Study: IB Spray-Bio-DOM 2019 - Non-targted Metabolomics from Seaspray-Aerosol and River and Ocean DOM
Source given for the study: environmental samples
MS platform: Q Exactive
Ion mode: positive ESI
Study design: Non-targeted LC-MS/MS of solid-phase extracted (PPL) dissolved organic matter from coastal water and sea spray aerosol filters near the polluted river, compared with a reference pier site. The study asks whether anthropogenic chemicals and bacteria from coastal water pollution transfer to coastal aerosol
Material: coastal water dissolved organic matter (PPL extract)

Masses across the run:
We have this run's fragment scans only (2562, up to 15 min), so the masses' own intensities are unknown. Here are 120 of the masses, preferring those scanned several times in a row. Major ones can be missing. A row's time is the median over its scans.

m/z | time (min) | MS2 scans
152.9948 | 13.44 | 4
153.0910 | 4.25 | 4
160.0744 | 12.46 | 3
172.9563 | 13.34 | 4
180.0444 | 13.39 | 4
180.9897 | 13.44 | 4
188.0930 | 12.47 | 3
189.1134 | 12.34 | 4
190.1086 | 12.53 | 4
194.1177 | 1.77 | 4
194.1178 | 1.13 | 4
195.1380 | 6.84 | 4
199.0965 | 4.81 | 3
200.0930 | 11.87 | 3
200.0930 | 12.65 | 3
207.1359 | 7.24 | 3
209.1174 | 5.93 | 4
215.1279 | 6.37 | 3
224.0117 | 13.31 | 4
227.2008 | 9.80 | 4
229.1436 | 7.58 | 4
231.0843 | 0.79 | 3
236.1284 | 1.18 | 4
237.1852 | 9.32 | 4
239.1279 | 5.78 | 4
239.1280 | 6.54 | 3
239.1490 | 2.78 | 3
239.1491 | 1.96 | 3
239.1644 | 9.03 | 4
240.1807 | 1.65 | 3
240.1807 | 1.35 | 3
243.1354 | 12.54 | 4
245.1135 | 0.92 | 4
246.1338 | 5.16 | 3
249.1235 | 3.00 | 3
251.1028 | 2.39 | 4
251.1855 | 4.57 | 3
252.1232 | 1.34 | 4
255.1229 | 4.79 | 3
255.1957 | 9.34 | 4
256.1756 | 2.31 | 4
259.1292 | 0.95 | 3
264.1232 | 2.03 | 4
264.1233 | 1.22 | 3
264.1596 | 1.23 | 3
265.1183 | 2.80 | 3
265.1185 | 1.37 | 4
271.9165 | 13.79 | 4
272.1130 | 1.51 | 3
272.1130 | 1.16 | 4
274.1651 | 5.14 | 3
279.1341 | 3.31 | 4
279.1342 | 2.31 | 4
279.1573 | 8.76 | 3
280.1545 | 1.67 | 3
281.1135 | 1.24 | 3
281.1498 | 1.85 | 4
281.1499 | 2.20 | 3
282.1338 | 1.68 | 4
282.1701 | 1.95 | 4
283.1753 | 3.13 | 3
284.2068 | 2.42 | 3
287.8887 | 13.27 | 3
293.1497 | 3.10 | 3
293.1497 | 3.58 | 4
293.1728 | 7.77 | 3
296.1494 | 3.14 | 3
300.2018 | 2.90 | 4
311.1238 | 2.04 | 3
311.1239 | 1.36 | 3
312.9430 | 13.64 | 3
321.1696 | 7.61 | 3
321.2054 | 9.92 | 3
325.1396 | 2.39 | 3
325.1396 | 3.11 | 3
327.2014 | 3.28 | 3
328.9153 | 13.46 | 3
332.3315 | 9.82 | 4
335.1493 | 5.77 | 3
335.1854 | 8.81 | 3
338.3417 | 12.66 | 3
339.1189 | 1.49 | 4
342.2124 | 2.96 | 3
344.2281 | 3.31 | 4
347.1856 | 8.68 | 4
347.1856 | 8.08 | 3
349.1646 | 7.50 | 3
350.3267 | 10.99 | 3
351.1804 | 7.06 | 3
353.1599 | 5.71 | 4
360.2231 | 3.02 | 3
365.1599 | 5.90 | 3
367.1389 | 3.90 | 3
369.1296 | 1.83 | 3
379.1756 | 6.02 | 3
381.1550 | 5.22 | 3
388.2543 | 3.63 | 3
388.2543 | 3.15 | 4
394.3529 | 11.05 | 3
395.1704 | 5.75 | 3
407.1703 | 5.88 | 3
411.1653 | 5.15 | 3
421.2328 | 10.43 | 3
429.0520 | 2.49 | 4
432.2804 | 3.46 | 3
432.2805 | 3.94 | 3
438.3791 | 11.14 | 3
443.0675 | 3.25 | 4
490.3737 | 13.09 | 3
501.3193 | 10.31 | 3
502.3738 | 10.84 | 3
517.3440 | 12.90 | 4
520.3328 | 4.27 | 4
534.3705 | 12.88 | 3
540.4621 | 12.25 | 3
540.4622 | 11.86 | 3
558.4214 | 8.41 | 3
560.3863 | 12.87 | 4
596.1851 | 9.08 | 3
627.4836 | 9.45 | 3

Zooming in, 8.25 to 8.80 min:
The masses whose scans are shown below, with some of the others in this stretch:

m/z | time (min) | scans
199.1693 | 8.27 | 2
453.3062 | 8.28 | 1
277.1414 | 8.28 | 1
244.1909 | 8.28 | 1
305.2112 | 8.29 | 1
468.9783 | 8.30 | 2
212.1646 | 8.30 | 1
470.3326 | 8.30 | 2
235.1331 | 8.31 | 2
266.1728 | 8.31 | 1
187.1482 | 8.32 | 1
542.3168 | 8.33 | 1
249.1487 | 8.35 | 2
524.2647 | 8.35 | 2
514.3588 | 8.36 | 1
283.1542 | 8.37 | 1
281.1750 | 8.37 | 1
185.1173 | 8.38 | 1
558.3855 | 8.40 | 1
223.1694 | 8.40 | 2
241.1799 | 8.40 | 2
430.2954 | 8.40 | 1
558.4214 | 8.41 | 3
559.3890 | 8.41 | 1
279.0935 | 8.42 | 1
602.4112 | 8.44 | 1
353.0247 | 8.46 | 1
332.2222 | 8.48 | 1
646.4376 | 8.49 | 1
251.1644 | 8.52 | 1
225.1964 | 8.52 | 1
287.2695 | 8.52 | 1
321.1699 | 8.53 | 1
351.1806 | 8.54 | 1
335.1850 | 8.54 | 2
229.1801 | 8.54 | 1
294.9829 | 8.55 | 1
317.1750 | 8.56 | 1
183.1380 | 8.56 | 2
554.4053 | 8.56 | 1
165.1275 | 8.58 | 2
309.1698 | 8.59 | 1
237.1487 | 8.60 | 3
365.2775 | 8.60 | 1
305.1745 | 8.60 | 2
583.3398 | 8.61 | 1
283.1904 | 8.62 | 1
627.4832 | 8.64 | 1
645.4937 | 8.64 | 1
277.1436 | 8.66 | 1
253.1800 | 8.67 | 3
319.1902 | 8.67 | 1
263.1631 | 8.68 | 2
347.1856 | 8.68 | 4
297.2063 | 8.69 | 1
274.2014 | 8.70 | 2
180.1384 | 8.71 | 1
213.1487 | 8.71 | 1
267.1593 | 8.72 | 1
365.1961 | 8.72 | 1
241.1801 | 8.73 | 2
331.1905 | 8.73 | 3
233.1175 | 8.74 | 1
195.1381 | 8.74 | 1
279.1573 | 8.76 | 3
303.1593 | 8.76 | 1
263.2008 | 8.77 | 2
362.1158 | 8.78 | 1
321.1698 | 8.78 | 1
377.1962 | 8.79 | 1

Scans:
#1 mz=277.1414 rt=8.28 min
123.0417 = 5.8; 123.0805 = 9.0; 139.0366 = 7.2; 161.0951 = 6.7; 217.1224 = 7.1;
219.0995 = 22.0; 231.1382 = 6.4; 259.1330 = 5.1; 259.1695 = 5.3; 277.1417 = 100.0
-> Best ion formula, uncertain: C14H22NaO4+. Estimated probability 0.57.
Peak assignments:
- 277.1417 = precursor
- 219.0995 = C11H16NaO3+ loss of C3H6O
- 217.1224 = C14H17O2+
- 139.0366 = C5H8NaO3+
- 123.0805 = C8H11O+
- 123.0417 = C5H8NaO2+

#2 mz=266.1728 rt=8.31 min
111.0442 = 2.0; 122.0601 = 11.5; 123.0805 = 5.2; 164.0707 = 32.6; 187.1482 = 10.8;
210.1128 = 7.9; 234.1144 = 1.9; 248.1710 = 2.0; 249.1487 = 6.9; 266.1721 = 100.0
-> Best ion formula, uncertain: C13H25NNaO3+. Another ion of the same compound would help confirm this.

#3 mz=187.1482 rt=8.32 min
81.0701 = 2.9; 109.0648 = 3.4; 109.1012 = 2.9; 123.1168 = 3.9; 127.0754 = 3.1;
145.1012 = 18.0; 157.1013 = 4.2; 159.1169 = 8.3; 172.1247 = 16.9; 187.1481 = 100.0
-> Composition C14H19+; not identified further. Estimated probability 1.00.
Peak assignments:
- 187.1481 = precursor
- 172.1247 = C13H16+•
- 159.1169 = C12H15+ loss of C2H4
- 157.1013 = C12H13+ loss of C2H6
- 145.1012 = C11H13+ loss of C3H6
- 123.1168 = C9H15+ loss of C5H4
- 109.1012 = C8H13+ loss of C6H6
- 81.0701 = C6H9+

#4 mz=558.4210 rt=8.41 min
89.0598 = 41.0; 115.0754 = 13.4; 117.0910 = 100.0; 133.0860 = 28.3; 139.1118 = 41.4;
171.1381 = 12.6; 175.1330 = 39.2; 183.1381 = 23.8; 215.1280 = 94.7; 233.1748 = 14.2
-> Ion C27H60NO10+, likely [M+NH4]+ of C27H56O10; structure open. Estimated probability 0.88. Class: Organooxygen compounds.
Peak assignments:
- 233.1748 = C12H25O4+
- 215.1280 = C11H19O4+
- 183.1381 = C11H19O2+
- 175.1330 = C9H19O3+
- 171.1381 = C10H19O2+
- 139.1118 = C9H15O+
- 133.0860 = C6H13O3+
- 117.0910 = C6H13O2+
- 115.0754 = C6H11O2+
- 89.0598 = C4H9O2+

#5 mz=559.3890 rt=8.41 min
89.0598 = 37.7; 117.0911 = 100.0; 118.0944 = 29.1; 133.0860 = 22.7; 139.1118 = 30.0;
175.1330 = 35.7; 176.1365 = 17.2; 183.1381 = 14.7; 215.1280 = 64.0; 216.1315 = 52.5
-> Ion C26H56NO11+, likely [M+NH4]+ of C26H52O11; structure open. What was isolated is the M+1 isotope of that ion. Estimated probability 0.87.

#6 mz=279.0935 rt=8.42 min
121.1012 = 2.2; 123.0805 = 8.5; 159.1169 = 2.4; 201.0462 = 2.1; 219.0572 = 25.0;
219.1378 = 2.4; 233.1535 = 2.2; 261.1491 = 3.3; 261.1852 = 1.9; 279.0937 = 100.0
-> Best ion formula, uncertain: C18H16OP+.

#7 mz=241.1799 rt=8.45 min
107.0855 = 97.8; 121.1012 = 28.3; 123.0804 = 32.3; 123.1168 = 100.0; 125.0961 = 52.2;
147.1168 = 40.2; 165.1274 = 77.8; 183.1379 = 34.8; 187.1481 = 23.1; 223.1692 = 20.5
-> Ion C14H25O3+, likely [M+H]+ of C14H24O3; structure open. Estimated probability 0.82.
Peak assignments:
- 223.1692 = C14H23O2+ loss of H2O
- 187.1481 = C14H19+ loss of 3 H2O
- 183.1379 = C11H19O2+ loss of C3H6O
- 165.1274 = C11H17O+ loss of C3H8O2
- 147.1168 = C11H15+
- 125.0961 = C8H13O+
- 123.1168 = C9H15+
- 123.0804 = C8H11O+
- 121.1012 = C9H13+
- 107.0855 = C8H11+

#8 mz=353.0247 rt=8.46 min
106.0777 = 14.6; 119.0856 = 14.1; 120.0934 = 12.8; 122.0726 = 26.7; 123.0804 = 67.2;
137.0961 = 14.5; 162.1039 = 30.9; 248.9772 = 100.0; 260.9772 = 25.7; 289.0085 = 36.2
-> Neutral losses: CH2O2 + H2O to 289.0085. Small ions: 137.0961 C9H13O+, 123.0804 C8H11O+, 119.0856 C9H11+. Candidate ion formulas, none certain: C16H14ClO5S+, score 0.17; C17H14KO4S+, score 0.09. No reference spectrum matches.

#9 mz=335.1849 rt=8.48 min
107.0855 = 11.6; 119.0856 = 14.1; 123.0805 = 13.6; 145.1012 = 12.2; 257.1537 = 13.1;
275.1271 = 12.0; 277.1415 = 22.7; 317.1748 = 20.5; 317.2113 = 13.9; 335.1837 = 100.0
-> Best ion formula, uncertain: C19H27O5+. Estimated probability 0.78.
Peak assignments:
- 335.1837 = precursor
- 317.1748 = C19H25O4+ loss of H2O
- 275.1271 = C16H19O4+ loss of C3H8O
- 257.1537 = C17H21O2+ loss of C2H6O3
- 145.1012 = C11H13+
- 123.0805 = C8H11O+
- 119.0856 = C9H11+
- 107.0855 = C8H11+

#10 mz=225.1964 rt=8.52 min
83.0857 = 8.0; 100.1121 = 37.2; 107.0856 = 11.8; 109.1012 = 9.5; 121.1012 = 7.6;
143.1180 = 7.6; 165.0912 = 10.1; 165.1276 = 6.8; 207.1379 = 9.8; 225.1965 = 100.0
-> [M+H]+ of C13H24N2O; best candidate, uncertain: Dicyclohexylurea, O=C(NC1CCCCC1)NC1CCCCC1. Estimated probability 0.69.
Ranked candidates for C13H24N2O [M+H]+:
- Dicyclohexylurea, O=C(NC1CCCCC1)NC1CCCCC1: 0.69
- other: 0.31
Peak assignments:
- 225.1965 = precursor
- 165.1276 = C11H17O+ loss of C2H8N2
- 143.1180 = C7H15N2O+ loss of C6H10
- 121.1012 = C9H13+
- 109.1012 = C8H13+
- 107.0856 = C8H11+
- 100.1121 = C6H14N+
- 83.0857 = C6H11+

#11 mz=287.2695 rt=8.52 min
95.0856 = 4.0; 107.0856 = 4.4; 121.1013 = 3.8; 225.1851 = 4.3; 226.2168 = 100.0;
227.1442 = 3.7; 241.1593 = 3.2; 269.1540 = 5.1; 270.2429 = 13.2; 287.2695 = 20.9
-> Ion C16H35N2O2+, likely [M+H]+ of C16H34N2O2; structure open. Estimated probability 0.94.
Ranked candidates for C16H34N2O2 [M+H]+:
- N-[2-(2-hydroxyethylamino)ethyl]dodecanamide, CCCCCCCCCCCC(=O)NCCNCCO: 0.46
- other: 0.54
Peak assignments:
- 287.2695 = precursor
- 270.2429 = C16H32NO2+ loss of NH3
- 226.2168 = C14H28NO+ loss of C2H7NO
- 107.0856 = C8H11+

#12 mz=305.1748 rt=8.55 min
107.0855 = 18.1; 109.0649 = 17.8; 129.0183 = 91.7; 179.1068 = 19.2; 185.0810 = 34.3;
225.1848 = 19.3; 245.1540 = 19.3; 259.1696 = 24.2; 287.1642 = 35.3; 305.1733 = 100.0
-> Composition C18H25O4+; not identified further. Estimated probability 1.00.
Peak assignments:
- 305.1733 = precursor
- 287.1642 = C18H23O3+ loss of H2O
- 259.1696 = C17H23O2+ loss of CH2O2
- 245.1540 = C16H21O2+ loss of C2H4O2
- 185.0810 = C9H13O4+
- 179.1068 = C11H15O2+
- 129.0183 = C5H5O4+
- 109.0649 = C7H9O+
- 107.0855 = C8H11+

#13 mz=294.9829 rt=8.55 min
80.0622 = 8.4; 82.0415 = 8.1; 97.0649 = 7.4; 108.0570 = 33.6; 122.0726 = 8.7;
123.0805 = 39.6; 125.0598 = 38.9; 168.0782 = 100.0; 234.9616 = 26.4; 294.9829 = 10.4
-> Neutral losses: C2H4O2 to 234.9616. Formula: undetermined. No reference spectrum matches.

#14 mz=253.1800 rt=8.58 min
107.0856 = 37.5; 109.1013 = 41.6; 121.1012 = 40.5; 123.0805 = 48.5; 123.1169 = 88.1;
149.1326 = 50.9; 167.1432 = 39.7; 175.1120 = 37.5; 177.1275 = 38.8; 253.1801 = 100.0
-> Composition C15H25O3+; not identified further. Estimated probability 1.00.
Peak assignments:
- 253.1801 = precursor
- 177.1275 = C12H17O+ loss of C3H8O2
- 175.1120 = C12H15O+
- 167.1432 = C11H19O+ loss of C4H6O2
- 149.1326 = C11H17+
- 123.1169 = C9H15+
- 123.0805 = C8H11O+
- 121.1012 = C9H13+
- 109.1013 = C8H13+
- 107.0856 = C8H11+

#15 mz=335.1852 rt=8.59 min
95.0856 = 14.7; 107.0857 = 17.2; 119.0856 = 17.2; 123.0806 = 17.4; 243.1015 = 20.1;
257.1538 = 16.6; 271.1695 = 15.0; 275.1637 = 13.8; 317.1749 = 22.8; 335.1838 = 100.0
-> Composition C19H27O5+; not identified further. Estimated probability 1.00.
Peak assignments:
- 335.1838 = precursor
- 317.1749 = C19H25O4+ loss of H2O
- 275.1637 = C17H23O3+ loss of C2H4O2
- 271.1695 = C18H23O2+ loss of CH2O2 + H2O
- 257.1538 = C17H21O2+ loss of C2H6O3
- 123.0806 = C8H11O+
- 119.0856 = C9H11+
- 107.0857 = C8H11+
- 95.0856 = C7H11+

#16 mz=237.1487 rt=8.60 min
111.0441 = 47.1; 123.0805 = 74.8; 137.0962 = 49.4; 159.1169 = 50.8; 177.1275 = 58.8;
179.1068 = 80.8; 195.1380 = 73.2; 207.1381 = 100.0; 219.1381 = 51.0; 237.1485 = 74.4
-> Composition C14H21O3+; not identified further. Estimated probability 1.00.
Ranked candidates for C14H20O3 [M+H]+:
- CC(=O)C=C(C)C12OOC(C=C1C)CC2(C)C: 0.19
- CC(=O)C=C(C)C12OC1(C)C1OC1CC2(C)C: 0.05
- other: 0.76
Peak assignments:
- 237.1485 = precursor
- 219.1381 = C14H19O2+ loss of H2O
- 207.1381 = C13H19O2+ loss of CH2O
- 195.1380 = C12H19O2+ loss of C2H2O
- 179.1068 = C11H15O2+ loss of C3H6O
- 177.1275 = C12H17O+ loss of C2H4O2
- 159.1169 = C12H15+ loss of C2H6O3
- 137.0962 = C9H13O+
- 123.0805 = C8H11O+
- 111.0441 = C6H7O2+

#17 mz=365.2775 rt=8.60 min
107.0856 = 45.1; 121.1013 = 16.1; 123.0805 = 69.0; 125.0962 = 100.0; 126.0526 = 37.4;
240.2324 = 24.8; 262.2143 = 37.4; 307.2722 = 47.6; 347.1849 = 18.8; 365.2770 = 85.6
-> [M+Na]+ of C19H38N2O3; a weak lead is Lauramidopropyl betaine, CCCCCCCCCCCC(=O)NCCC[N+](C)(C)CC(=O)[O-] or something close to it. A better scan would help confirm this. Estimated probability 0.63.
Peak assignments:
- 365.2770 = precursor
- 307.2722 = C17H36N2NaO+ loss of C2H2O2
- 262.2143 = C15H29NNaO+
- 240.2324 = C15H30NO+
- 126.0526 = C4H9NNaO2+
- 125.0962 = C8H13O+
- 123.0805 = C8H11O+
- 121.1013 = C9H13+
- 107.0856 = C8H11+

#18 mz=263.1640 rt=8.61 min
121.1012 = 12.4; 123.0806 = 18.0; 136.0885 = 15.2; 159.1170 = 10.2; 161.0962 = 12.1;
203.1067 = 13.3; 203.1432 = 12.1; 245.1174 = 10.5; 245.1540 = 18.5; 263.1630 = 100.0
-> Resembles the [M+H]+ spectrum of parthenolide (C=C1C(=O)OC2C1CCC(C)=CCCC1(C)OC21, m/z 249.1485); the precursor differs by +CH2. Ion C16H23O3+, neutral C16H22O3. The scaffold is a hypothesis.
Peak assignments:
- 263.1630 = precursor
- 245.1540 = C16H21O2+ loss of H2O
- 203.1432 = C14H19O+ loss of C2H4O2
- 203.1067 = C13H15O2+ loss of C3H8O
- 161.0962 = C11H13O+
- 159.1170 = C12H15+
- 123.0806 = C8H11O+
- 121.1012 = C9H13+

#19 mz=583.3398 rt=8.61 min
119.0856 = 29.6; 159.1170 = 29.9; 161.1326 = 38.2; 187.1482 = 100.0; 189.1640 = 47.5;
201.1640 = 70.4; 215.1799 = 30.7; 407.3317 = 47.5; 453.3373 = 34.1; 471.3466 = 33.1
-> Candidate ion formulas, none certain: C31H52O8P+, score 0.58; C36H48NaO5+, score 0.11. The first would be C31H51O8P as [M+H]+. Assuming C31H52O8P+: fragment formulas: 471.3466 C30H47O4+, 453.3373 C30H45O3+, 407.3317 C29H43O+, 215.1799 C16H23+, 201.1640 C15H21+, 189.1640 C14H21+, 187.1482 C14H19+, 161.1326 C12H17+, 159.1170 C12H15+, 119.0856 C9H11+. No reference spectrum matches.

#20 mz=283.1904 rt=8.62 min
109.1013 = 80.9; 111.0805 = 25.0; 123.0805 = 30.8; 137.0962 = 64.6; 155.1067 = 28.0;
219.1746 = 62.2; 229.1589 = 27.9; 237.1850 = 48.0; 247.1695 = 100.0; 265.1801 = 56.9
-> Composition C16H27O4+; not identified further. Estimated probability 0.99.
Peak assignments:
- 265.1801 = C16H25O3+ loss of H2O
- 247.1695 = C16H23O2+ loss of 2 H2O
- 237.1850 = C15H25O2+ loss of CH2O2
- 229.1589 = C16H21O+ loss of 3 H2O
- 219.1746 = C15H23O+ loss of CH2O2 + H2O
- 155.1067 = C9H15O2+
- 137.0962 = C9H13O+
- 123.0805 = C8H11O+
- 111.0805 = C7H11O+
- 109.1013 = C8H13+

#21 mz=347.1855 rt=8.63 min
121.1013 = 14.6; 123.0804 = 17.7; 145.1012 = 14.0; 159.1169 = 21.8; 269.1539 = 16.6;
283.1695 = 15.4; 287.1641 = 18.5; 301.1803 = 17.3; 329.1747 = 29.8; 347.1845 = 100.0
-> Composition C20H27O5+; not identified further. Estimated probability 1.00.
Peak assignments:
- 347.1845 = precursor
- 329.1747 = C20H25O4+ loss of H2O
- 301.1803 = C19H25O3+ loss of CH2O2
- 287.1641 = C18H23O3+ loss of C2H4O2
- 283.1695 = C19H23O2+ loss of CH2O2 + H2O
- 269.1539 = C18H21O2+ loss of C2H6O3
- 159.1169 = C12H15+
- 145.1012 = C11H13+
- 123.0804 = C8H11O+
- 121.1013 = C9H13+

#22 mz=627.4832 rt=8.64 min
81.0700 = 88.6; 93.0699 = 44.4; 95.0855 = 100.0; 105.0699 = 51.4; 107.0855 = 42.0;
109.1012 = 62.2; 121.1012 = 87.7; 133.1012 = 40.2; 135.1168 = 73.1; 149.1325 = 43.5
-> Ion C36H67O8+, likely [M+H]+ of C36H66O8; structure open. Estimated probability 0.84.
Peak assignments:
- 149.1325 = C11H17+
- 135.1168 = C10H15+
- 133.1012 = C10H13+
- 121.1012 = C9H13+
- 109.1012 = C8H13+
- 107.0855 = C8H11+
- 105.0699 = C8H9+
- 95.0855 = C7H11+
- 93.0699 = C7H9+
- 81.0700 = C6H9+

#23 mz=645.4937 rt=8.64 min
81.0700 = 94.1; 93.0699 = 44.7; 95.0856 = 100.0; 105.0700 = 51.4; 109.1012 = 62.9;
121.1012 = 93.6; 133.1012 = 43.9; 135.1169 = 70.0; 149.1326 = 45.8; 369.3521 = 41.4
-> Best ion formula, uncertain: C36H69O9+. Another ion of the same compound would help confirm this. Estimated probability 0.72.
Peak assignments:
- 149.1326 = C11H17+
- 135.1169 = C10H15+
- 133.1012 = C10H13+
- 121.1012 = C9H13+
- 109.1012 = C8H13+
- 105.0700 = C8H9+
- 95.0856 = C7H11+
- 93.0699 = C7H9+
- 81.0700 = C6H9+

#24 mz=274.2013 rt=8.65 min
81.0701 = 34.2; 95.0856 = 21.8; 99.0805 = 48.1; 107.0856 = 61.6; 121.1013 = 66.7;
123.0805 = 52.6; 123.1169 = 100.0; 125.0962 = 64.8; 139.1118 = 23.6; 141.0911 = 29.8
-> Composition C14H28NO4+; not identified further. Estimated probability 0.99.
Peak assignments:
- 141.0911 = C8H13O2+
- 139.1118 = C9H15O+
- 125.0962 = C8H13O+
- 123.1169 = C9H15+
- 123.0805 = C8H11O+
- 121.1013 = C9H13+
- 107.0856 = C8H11+
- 99.0805 = C6H11O+
- 95.0856 = C7H11+
- 81.0701 = C6H9+

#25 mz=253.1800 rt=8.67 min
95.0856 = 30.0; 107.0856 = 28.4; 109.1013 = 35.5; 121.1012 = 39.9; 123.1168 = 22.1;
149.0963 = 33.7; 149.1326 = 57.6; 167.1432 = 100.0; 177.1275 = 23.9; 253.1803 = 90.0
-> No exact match. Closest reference: Dihydroartemisinin, CC1CCC2C(C)C(O)OC3OC4(C)CCC1C32OO4 ([M+H-2H2O]+ 249.1485), shifted by +4.0313 (+H4). Ion formula C15H25O3+. The link is tentative.
Peak assignments:
- 253.1803 = precursor
- 177.1275 = C12H17O+ loss of C3H8O2
- 167.1432 = C11H19O+ loss of C4H6O2
- 149.1326 = C11H17+
- 149.0963 = C10H13O+
- 123.1168 = C9H15+
- 121.1012 = C9H13+
- 109.1013 = C8H13+
- 107.0856 = C8H11+
- 95.0856 = C7H11+

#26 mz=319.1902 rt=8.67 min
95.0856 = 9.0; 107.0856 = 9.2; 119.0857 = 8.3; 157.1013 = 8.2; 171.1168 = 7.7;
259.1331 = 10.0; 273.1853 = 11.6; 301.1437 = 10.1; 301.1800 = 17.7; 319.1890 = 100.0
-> Composition C19H27O4+; not identified further. Estimated probability 1.00.
Peak assignments:
- 319.1890 = precursor
- 301.1800 = C19H25O3+ loss of H2O
- 273.1853 = C18H25O2+ loss of CH2O2
- 259.1331 = C16H19O3+ loss of C3H8O
- 171.1168 = C13H15+
- 157.1013 = C12H13+
- 119.0857 = C9H11+
- 107.0856 = C8H11+
- 95.0856 = C7H11+

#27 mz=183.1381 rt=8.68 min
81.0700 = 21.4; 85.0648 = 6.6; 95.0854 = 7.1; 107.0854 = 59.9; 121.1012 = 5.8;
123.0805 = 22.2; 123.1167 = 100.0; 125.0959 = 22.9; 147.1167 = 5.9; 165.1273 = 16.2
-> Composition C11H19O2+; not identified further. Estimated probability 1.00.
Peak assignments:
- 165.1273 = C11H17O+ loss of H2O
- 147.1167 = C11H15+ loss of 2 H2O
- 125.0959 = C8H13O+ loss of C3H6O
- 123.1167 = C9H15+ loss of C2H4O2
- 123.0805 = C8H11O+ loss of C3H8O
- 121.1012 = C9H13+ loss of C2H6O2
- 107.0854 = C8H11+ loss of C3H8O2
- 95.0854 = C7H11+ loss of C4H8O2
- 85.0648 = C5H9O+ loss of C6H10O
- 81.0700 = C6H9+

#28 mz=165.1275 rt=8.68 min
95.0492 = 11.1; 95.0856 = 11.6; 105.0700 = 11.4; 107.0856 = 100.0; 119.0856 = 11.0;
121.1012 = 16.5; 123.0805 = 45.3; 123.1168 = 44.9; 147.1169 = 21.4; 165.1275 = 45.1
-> Composition C11H17O+; not identified further. Estimated probability 1.00.
Peak assignments:
- 165.1275 = precursor
- 147.1169 = C11H15+ loss of H2O
- 123.1168 = C9H15+ loss of C2H2O
- 123.0805 = C8H11O+ loss of C3H6
- 121.1012 = C9H13+ loss of C2H4O
- 119.0856 = C9H11+ loss of C2H6O
- 107.0856 = C8H11+ loss of C3H6O
- 105.0700 = C8H9+ loss of C3H8O
- 95.0856 = C7H11+ loss of C4H6O
- 95.0492 = C6H7O+ loss of C5H10

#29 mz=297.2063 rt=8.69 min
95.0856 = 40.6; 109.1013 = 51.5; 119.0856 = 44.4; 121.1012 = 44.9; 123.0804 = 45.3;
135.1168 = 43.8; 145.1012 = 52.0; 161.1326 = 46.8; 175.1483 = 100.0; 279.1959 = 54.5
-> Composition C17H29O4+; not identified further. Estimated probability 0.97.
Peak assignments:
- 279.1959 = C17H27O3+ loss of H2O
- 175.1483 = C13H19+
- 161.1326 = C12H17+
- 145.1012 = C11H13+
- 135.1168 = C10H15+
- 123.0804 = C8H11O+
- 121.1012 = C9H13+
- 119.0856 = C9H11+
- 109.1013 = C8H13+
- 95.0856 = C7H11+

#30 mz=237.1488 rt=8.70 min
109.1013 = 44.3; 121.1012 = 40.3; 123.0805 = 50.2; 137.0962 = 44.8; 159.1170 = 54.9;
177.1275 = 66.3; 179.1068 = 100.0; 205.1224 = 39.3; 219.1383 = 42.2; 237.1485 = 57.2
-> Composition C14H21O3+; not identified further. Estimated probability 1.00.
Ranked candidates for C14H20O3 [M+H]+:
- CC(=O)C=C(C)C12OOC(C=C1C)CC2(C)C: 0.19
- CC(=O)C=C(C)C12OC1(C)C1OC1CC2(C)C: 0.05
- other: 0.76
Peak assignments:
- 237.1485 = precursor
- 219.1383 = C14H19O2+ loss of H2O
- 205.1224 = C13H17O2+ loss of CH4O
- 179.1068 = C11H15O2+ loss of C3H6O
- 177.1275 = C12H17O+ loss of C2H4O2
- 159.1170 = C12H15+ loss of C2H6O3
- 137.0962 = C9H13O+
- 123.0805 = C8H11O+
- 121.1012 = C9H13+
- 109.1013 = C8H13+

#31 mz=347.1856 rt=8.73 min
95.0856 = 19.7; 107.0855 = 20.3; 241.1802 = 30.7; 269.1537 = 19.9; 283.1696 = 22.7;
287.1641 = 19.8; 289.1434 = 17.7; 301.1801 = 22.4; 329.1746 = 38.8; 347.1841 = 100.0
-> Composition C20H27O5+; not identified further. Estimated probability 1.00.
Peak assignments:
- 347.1841 = precursor
- 329.1746 = C20H25O4+ loss of H2O
- 301.1801 = C19H25O3+ loss of CH2O2
- 289.1434 = C17H21O4+ loss of C3H6O
- 287.1641 = C18H23O3+ loss of C2H4O2
- 283.1696 = C19H23O2+ loss of CH2O2 + H2O
- 269.1537 = C18H21O2+ loss of C2H6O3
- 107.0855 = C8H11+
- 95.0856 = C7H11+

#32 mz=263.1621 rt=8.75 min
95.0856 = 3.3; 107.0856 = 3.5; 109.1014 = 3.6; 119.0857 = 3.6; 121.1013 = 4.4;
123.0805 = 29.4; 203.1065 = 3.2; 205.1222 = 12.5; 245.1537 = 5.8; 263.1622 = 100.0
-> Ion C14H24NaO3+, likely [M+Na]+ of C14H24O3; structure open. Another ion of the same compound would help confirm this. Estimated probability 0.84.
Peak assignments:
- 263.1622 = precursor
- 123.0805 = C8H11O+
- 121.1013 = C9H13+
- 119.0857 = C9H11+
- 109.1014 = C8H13+
- 107.0856 = C8H11+
- 95.0856 = C7H11+

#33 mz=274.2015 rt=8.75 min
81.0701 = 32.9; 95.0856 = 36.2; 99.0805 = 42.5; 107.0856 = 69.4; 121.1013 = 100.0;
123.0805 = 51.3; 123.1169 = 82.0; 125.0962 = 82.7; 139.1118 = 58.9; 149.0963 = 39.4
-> Composition C14H28NO4+; not identified further. Estimated probability 0.99.
Peak assignments:
- 149.0963 = C10H13O+
- 139.1118 = C9H15O+
- 125.0962 = C8H13O+
- 123.1169 = C9H15+
- 123.0805 = C8H11O+
- 121.1013 = C9H13+
- 107.0856 = C8H11+
- 99.0805 = C6H11O+
- 95.0856 = C7H11+
- 81.0701 = C6H9+

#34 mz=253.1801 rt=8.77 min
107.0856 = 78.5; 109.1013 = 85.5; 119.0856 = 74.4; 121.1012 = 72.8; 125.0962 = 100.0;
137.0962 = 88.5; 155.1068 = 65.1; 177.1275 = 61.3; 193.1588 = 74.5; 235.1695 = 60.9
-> Composition C15H25O3+; not identified further. Estimated probability 1.00.
Peak assignments:
- 235.1695 = C15H23O2+ loss of H2O
- 193.1588 = C13H21O+ loss of C2H4O2
- 177.1275 = C12H17O+ loss of C3H8O2
- 155.1068 = C9H15O2+ loss of C6H10O
- 137.0962 = C9H13O+
- 125.0962 = C8H13O+
- 121.1012 = C9H13+
- 119.0856 = C9H11+
- 109.1013 = C8H13+
- 107.0856 = C8H11+

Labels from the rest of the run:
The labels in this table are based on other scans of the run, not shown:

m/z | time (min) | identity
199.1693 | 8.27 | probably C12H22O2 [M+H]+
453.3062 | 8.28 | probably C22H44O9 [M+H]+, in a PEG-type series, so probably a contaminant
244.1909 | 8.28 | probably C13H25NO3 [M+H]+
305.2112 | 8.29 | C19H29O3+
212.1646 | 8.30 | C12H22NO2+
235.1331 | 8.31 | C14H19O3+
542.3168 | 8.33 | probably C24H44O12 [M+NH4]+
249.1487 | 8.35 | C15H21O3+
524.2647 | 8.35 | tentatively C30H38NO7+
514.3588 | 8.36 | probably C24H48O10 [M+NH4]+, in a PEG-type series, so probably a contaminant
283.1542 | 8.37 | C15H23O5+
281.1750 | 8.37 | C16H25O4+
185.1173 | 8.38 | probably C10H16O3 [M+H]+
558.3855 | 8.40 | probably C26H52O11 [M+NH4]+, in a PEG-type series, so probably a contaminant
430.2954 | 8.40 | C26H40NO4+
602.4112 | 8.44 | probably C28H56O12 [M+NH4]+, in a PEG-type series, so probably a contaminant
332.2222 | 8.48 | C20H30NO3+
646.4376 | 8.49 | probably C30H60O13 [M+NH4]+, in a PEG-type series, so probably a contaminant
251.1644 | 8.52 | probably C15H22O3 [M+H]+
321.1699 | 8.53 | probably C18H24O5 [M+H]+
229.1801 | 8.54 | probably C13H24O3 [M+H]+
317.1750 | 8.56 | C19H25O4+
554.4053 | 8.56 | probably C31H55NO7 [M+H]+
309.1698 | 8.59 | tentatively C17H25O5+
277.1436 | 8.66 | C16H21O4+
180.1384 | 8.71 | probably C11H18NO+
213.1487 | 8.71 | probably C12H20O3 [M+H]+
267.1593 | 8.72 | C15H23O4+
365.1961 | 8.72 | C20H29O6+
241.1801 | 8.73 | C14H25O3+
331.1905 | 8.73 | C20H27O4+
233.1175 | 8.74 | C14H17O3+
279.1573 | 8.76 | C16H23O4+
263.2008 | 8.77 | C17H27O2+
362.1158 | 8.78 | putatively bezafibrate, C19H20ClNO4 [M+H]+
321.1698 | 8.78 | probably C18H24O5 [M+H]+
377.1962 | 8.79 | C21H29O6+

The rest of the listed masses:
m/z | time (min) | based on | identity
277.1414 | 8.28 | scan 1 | tentatively C14H22NaO4+
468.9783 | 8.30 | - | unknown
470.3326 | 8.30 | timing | probably [M+NH4]+ of the molecule that gives 453.3062 (C22H44O9), in a PEG-type series, so probably a contaminant
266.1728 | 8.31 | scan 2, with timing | probably [M+Na]+ of the molecule that gives 244.1909 (C13H25NO3)
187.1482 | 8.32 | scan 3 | C14H19+
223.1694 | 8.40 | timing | probably [M+H-H2O]+ of the molecule that gives 241.1799 (C14H24O3)
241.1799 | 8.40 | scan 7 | probably C14H24O3 [M+H]+
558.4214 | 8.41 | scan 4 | probably C27H56O10 [M+NH4]+
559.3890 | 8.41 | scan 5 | perhaps an isotope peak of C26H56NO11+
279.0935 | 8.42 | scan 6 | tentatively C18H16OP+
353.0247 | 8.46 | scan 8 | unknown
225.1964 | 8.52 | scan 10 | tentatively Dicyclohexylurea, C13H24N2O [M+H]+, usually a lab contaminant
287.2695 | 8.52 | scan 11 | probably C16H34N2O2 [M+H]+
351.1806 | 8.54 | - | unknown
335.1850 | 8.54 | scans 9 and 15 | tentatively C19H27O5+
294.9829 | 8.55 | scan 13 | unknown
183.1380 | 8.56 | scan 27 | C11H19O2+
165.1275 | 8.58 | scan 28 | C11H17O+
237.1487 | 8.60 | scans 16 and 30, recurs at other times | C14H21O3+ (perhaps background, or a peak's tail)
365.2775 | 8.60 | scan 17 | tentatively Lauramidopropyl betaine or an isomer, C19H38N2O3 [M+Na]+, usually a lab contaminant
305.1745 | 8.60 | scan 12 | C18H25O4+
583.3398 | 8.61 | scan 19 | unknown
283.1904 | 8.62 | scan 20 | C16H27O4+
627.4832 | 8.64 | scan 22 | probably C36H66O8 [M+H]+
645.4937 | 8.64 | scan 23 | tentatively C36H69O9+
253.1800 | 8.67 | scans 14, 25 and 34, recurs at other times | C15H25O3+ (perhaps background, or a peak's tail)
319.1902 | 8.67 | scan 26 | C19H27O4+
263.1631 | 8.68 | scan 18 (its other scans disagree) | probably C16H22O3 [M+H]+
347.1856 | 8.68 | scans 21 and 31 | C20H27O5+
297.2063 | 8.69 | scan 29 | C17H29O4+
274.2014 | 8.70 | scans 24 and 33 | C14H28NO4+
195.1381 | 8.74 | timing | probably [M+H-H2O]+ of the molecule that gives 213.1487 (C12H20O3)
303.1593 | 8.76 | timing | probably [M+H-H2O]+ of the molecule that gives 321.1698 (C18H24O5)

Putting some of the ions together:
- At 8.28 min, 2 masses probably come from one molecule, C22H44O9, in a PEG-type series, so probably a contaminant: 453.3062 [M+H]+ and 470.3326 [M+NH4]+.
- At 8.28 min, 2 masses probably come from one molecule, C13H25NO3: 244.1909 [M+H]+ and 266.1728 [M+Na]+.
- At 8.40 min, 2 masses probably come from one molecule, C14H24O3: 241.1799 [M+H]+ and 223.1694 [M+H-H2O]+.
- At 8.71 min, 2 masses probably come from one molecule, C12H20O3: 213.1487 [M+H]+ and 195.1381 [M+H-H2O]+.
- At 8.78 min, 2 masses probably come from one molecule, C18H24O5: 321.1698 [M+H]+ and 303.1593 [M+H-H2O]+.